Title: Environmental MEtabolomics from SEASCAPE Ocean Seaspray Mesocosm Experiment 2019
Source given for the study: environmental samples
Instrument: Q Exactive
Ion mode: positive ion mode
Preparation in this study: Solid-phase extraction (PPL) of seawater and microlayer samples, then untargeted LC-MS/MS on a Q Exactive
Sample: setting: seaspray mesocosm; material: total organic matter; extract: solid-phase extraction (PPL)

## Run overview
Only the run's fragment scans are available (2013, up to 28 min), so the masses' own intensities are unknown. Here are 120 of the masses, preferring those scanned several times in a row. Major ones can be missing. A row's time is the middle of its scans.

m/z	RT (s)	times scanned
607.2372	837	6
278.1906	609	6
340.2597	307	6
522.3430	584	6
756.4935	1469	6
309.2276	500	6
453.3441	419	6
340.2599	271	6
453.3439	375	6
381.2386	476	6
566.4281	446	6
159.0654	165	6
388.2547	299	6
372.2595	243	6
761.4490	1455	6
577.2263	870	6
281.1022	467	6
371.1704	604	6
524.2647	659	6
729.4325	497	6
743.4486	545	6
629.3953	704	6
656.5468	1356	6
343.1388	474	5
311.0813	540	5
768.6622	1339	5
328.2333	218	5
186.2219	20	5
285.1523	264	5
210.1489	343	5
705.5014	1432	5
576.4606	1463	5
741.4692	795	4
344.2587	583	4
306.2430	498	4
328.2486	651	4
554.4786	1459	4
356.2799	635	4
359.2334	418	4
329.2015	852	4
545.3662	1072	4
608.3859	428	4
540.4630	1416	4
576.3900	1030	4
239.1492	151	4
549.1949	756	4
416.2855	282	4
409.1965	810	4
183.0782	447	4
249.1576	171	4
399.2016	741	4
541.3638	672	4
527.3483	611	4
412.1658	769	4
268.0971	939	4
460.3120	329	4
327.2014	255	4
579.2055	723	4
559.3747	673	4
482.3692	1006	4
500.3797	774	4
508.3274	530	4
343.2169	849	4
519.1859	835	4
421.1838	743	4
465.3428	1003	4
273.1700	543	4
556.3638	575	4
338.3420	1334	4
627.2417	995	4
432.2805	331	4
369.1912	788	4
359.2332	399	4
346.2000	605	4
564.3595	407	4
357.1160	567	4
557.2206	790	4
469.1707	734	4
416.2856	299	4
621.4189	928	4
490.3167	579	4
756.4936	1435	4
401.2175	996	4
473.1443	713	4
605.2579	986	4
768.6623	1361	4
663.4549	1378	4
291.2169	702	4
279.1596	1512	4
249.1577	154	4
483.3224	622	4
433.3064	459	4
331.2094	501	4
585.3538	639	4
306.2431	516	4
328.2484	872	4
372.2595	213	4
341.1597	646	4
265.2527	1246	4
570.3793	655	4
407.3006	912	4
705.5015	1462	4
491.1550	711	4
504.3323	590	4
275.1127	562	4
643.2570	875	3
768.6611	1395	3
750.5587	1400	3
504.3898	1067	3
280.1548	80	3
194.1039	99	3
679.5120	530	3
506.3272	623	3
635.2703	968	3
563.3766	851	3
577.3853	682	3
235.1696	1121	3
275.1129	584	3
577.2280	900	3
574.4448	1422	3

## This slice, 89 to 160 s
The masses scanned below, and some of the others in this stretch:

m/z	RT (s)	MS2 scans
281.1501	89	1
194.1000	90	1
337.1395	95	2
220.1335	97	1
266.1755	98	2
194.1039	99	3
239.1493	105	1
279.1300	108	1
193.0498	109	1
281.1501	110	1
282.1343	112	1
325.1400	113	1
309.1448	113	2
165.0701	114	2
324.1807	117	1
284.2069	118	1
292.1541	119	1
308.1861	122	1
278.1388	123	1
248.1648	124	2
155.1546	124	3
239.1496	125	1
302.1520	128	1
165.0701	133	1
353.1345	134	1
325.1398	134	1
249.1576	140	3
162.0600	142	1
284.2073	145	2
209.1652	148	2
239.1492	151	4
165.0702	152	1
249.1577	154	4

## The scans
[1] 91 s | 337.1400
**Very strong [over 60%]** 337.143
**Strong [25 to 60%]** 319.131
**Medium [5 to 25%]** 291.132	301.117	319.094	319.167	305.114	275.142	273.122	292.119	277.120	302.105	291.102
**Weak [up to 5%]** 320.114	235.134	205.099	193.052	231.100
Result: Precursor loses NH3 to 320.114, CH4O to 305.114, CH3NO to 292.119, C2H4O2 to 277.120.

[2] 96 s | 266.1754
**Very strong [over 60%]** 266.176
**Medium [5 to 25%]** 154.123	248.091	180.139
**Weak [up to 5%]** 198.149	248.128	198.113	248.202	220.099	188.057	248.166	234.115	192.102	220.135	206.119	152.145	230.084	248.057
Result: Ion formula probably C15H24NO3+.

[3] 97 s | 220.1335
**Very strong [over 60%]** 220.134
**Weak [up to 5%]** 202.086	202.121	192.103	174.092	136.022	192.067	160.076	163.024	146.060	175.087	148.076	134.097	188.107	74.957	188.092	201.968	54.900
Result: Ion formula probably C13H18NO2+.

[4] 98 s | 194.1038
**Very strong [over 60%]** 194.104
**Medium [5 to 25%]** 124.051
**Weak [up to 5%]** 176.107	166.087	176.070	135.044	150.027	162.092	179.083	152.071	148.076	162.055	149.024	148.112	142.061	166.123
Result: Ion formula probably C8H12N5O+.

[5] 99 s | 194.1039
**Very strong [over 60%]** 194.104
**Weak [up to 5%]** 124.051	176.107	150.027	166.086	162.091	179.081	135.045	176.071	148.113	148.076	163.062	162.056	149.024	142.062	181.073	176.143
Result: Ion formula probably C8H12N5O+.

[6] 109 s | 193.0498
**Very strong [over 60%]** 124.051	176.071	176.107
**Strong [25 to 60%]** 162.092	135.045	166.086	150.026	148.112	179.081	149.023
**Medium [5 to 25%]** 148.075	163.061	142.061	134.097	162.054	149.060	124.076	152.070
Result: Precursor loses CO2 to 149.060. Fragments with one fitting formula: 142.061 C5H8N3O2+, 124.051 C5H6N3O+.

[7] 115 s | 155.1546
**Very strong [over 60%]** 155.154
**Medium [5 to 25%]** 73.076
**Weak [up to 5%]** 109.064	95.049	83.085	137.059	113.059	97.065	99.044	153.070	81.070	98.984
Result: Likely formula C9H18N2 ([M+H]+, ion C9H19N2+).
Assigned peaks: m/z 73.076 C3H9N2+ | m/z 81.070 C6H9+ | m/z 83.085 C6H11+ | m/z 155.154 C9H19N2+ precursor
Possible structures for C9H18N2 [M+H]+ (probability): N'-cyclohexyl-N,N-dimethylmethanimidamide, CN(C)C=NC1CCCCC1, p=7% | N'-cyclohexylpropanimidamide, CCC(N)=NC1CCCCC1, p=3% | something else, p=90%

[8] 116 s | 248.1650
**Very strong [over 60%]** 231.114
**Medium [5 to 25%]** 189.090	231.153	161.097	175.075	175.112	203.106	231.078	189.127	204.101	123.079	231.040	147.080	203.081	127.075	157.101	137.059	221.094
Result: Ion formula probably C15H22NO2+. This ion alone may not settle the call. Much of the strong signal is not assigned to this ion.

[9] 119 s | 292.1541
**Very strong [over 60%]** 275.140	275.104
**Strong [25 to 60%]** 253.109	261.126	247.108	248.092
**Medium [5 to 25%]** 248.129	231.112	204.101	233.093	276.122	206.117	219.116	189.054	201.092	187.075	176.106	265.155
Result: Reads as calcium adduct ion (CaC11H25N4ONa+).

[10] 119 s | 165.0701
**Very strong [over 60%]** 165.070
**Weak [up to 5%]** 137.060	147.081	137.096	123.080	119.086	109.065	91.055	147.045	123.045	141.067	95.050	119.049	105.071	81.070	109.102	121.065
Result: Not annotated.

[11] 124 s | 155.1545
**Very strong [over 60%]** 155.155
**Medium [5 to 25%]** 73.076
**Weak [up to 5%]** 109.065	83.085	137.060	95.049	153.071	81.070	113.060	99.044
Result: Likely formula C9H18N2 ([M+H]+, ion C9H19N2+).
Assigned peaks: m/z 73.076 C3H9N2+ | m/z 81.070 C6H9+ | m/z 83.085 C6H11+ | m/z 155.155 C9H19N2+ precursor
Possible structures for C9H18N2 [M+H]+ (probability): N'-cyclohexyl-N,N-dimethylmethanimidamide, CN(C)C=NC1CCCCC1, p=7% | N'-cyclohexylpropanimidamide, CCC(N)=NC1CCCCC1, p=3% | something else, p=90%

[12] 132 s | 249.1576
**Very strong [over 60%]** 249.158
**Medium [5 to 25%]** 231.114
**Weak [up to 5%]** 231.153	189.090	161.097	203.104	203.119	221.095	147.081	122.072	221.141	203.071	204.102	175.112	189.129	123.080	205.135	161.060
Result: Composition C12H22N2NaO2+; not identified further. This ion alone may not settle the call.

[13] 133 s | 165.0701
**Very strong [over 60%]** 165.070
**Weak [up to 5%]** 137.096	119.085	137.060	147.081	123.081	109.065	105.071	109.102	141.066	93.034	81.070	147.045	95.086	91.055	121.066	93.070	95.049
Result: Unassigned.

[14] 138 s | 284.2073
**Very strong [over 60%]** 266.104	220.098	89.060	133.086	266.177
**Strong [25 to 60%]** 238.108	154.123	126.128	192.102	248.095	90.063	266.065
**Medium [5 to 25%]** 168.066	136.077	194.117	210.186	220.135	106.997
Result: Composition C12H30NO6+; not identified further. This scan alone may not settle the call.

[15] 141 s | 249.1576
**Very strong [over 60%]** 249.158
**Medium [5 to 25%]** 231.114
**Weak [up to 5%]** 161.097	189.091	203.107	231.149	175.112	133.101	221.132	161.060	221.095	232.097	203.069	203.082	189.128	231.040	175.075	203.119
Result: Composition C12H22N2NaO2+; not identified further. This ion alone may not settle the call.

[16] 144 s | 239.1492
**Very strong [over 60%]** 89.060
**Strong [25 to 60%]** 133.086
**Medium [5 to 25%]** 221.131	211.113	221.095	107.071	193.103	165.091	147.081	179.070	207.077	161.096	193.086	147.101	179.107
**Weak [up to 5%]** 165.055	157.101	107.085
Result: Fragments with one fitting formula: 133.086 C6H13O3+, 107.071 C4H11O3+, 89.060 C4H9O2+. Tentative formulas, best first: C10H23O6+ 0.38.

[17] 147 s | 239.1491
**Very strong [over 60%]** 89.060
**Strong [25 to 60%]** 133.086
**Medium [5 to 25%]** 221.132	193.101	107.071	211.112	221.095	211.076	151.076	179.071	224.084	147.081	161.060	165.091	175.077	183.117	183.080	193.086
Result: Fragments with one fitting formula: 133.086 C6H13O3+, 107.071 C4H11O3+, 89.060 C4H9O2+. Tentative formulas, best first: C10H23O6+ 0.44.

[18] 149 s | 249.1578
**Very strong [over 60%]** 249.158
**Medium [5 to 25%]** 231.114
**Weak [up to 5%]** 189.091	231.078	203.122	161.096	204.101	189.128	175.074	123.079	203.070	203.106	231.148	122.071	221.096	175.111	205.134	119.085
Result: Composition C12H22N2NaO2+; not identified further. This ion alone may not settle the call.

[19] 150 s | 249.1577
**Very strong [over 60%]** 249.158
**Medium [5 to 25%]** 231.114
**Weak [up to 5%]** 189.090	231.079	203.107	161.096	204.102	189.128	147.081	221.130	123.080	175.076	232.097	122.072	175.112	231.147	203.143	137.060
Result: Composition C12H22N2NaO2+; not identified further. This ion alone may not settle the call.

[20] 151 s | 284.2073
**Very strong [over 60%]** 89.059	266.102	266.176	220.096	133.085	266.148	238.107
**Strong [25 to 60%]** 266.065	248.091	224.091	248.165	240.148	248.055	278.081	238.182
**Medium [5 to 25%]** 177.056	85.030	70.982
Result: Composition C12H30NO6+; not identified further. This scan alone may not settle the call.

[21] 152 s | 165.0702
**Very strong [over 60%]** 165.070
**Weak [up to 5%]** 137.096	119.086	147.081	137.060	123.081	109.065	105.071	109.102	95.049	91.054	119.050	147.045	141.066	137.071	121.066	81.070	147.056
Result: Unknown.

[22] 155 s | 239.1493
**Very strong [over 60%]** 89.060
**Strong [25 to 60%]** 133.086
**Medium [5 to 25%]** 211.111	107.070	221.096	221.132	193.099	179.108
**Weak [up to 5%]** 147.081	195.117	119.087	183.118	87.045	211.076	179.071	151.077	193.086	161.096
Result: [M+H]+ of C10H22O6; a weak lead is pentaethylene glycol, OCCOCCOCCOCCOCCO or something close to it. Likely class: Organooxygen compounds.
Assigned peaks: m/z 87.045 C4H7O2+ | m/z 89.060 C4H9O2+ | m/z 107.070 C4H11O3+ | m/z 119.087 C9H11+ | m/z 133.086 C6H13O3+
Possible structures for C10H22O6 [M+H]+ (probability): pentaethylene glycol, OCCOCCOCCOCCOCCO, p=43% | something else, p=57%

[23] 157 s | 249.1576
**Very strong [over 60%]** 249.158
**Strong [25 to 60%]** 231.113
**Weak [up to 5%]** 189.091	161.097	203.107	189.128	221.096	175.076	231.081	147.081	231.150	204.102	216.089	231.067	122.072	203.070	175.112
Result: Composition C12H22N2NaO2+; not identified further. This ion alone may not settle the call.

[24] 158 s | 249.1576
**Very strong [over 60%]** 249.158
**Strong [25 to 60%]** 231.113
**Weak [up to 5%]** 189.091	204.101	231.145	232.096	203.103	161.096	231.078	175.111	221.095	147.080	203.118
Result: Composition C12H22N2NaO2+; not identified further. This ion alone may not settle the call.

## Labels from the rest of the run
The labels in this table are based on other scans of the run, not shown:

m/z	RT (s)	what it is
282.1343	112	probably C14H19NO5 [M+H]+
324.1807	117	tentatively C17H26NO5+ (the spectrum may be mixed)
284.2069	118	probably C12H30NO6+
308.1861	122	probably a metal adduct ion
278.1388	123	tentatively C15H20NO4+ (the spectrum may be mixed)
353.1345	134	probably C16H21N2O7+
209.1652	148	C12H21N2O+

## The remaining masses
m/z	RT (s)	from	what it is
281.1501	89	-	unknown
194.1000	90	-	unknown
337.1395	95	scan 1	unknown
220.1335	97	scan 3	tentatively C13H18NO2+
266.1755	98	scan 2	tentatively C15H24NO3+
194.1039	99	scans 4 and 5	tentatively C8H12N5O+
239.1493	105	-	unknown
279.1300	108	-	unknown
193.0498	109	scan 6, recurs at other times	unknown (perhaps background, or a peak's tail)
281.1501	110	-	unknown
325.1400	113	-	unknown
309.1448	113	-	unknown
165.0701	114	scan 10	unknown
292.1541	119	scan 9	probably a calcium adduct ion
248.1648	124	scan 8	tentatively C15H22NO2+ (the spectrum may be mixed)
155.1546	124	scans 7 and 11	probably C9H18N2 [M+H]+
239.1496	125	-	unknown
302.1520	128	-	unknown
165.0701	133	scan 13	unknown
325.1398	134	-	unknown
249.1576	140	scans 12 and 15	probably C12H22N2NaO2+
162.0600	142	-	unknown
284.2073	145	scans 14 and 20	probably C12H30NO6+, in a PEG-type series, so probably a contaminant
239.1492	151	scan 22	tentatively pentaethylene glycol or an isomer, C10H22O6 [M+H]+, usually a lab contaminant
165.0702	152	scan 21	unknown
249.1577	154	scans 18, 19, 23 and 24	probably C12H22N2NaO2+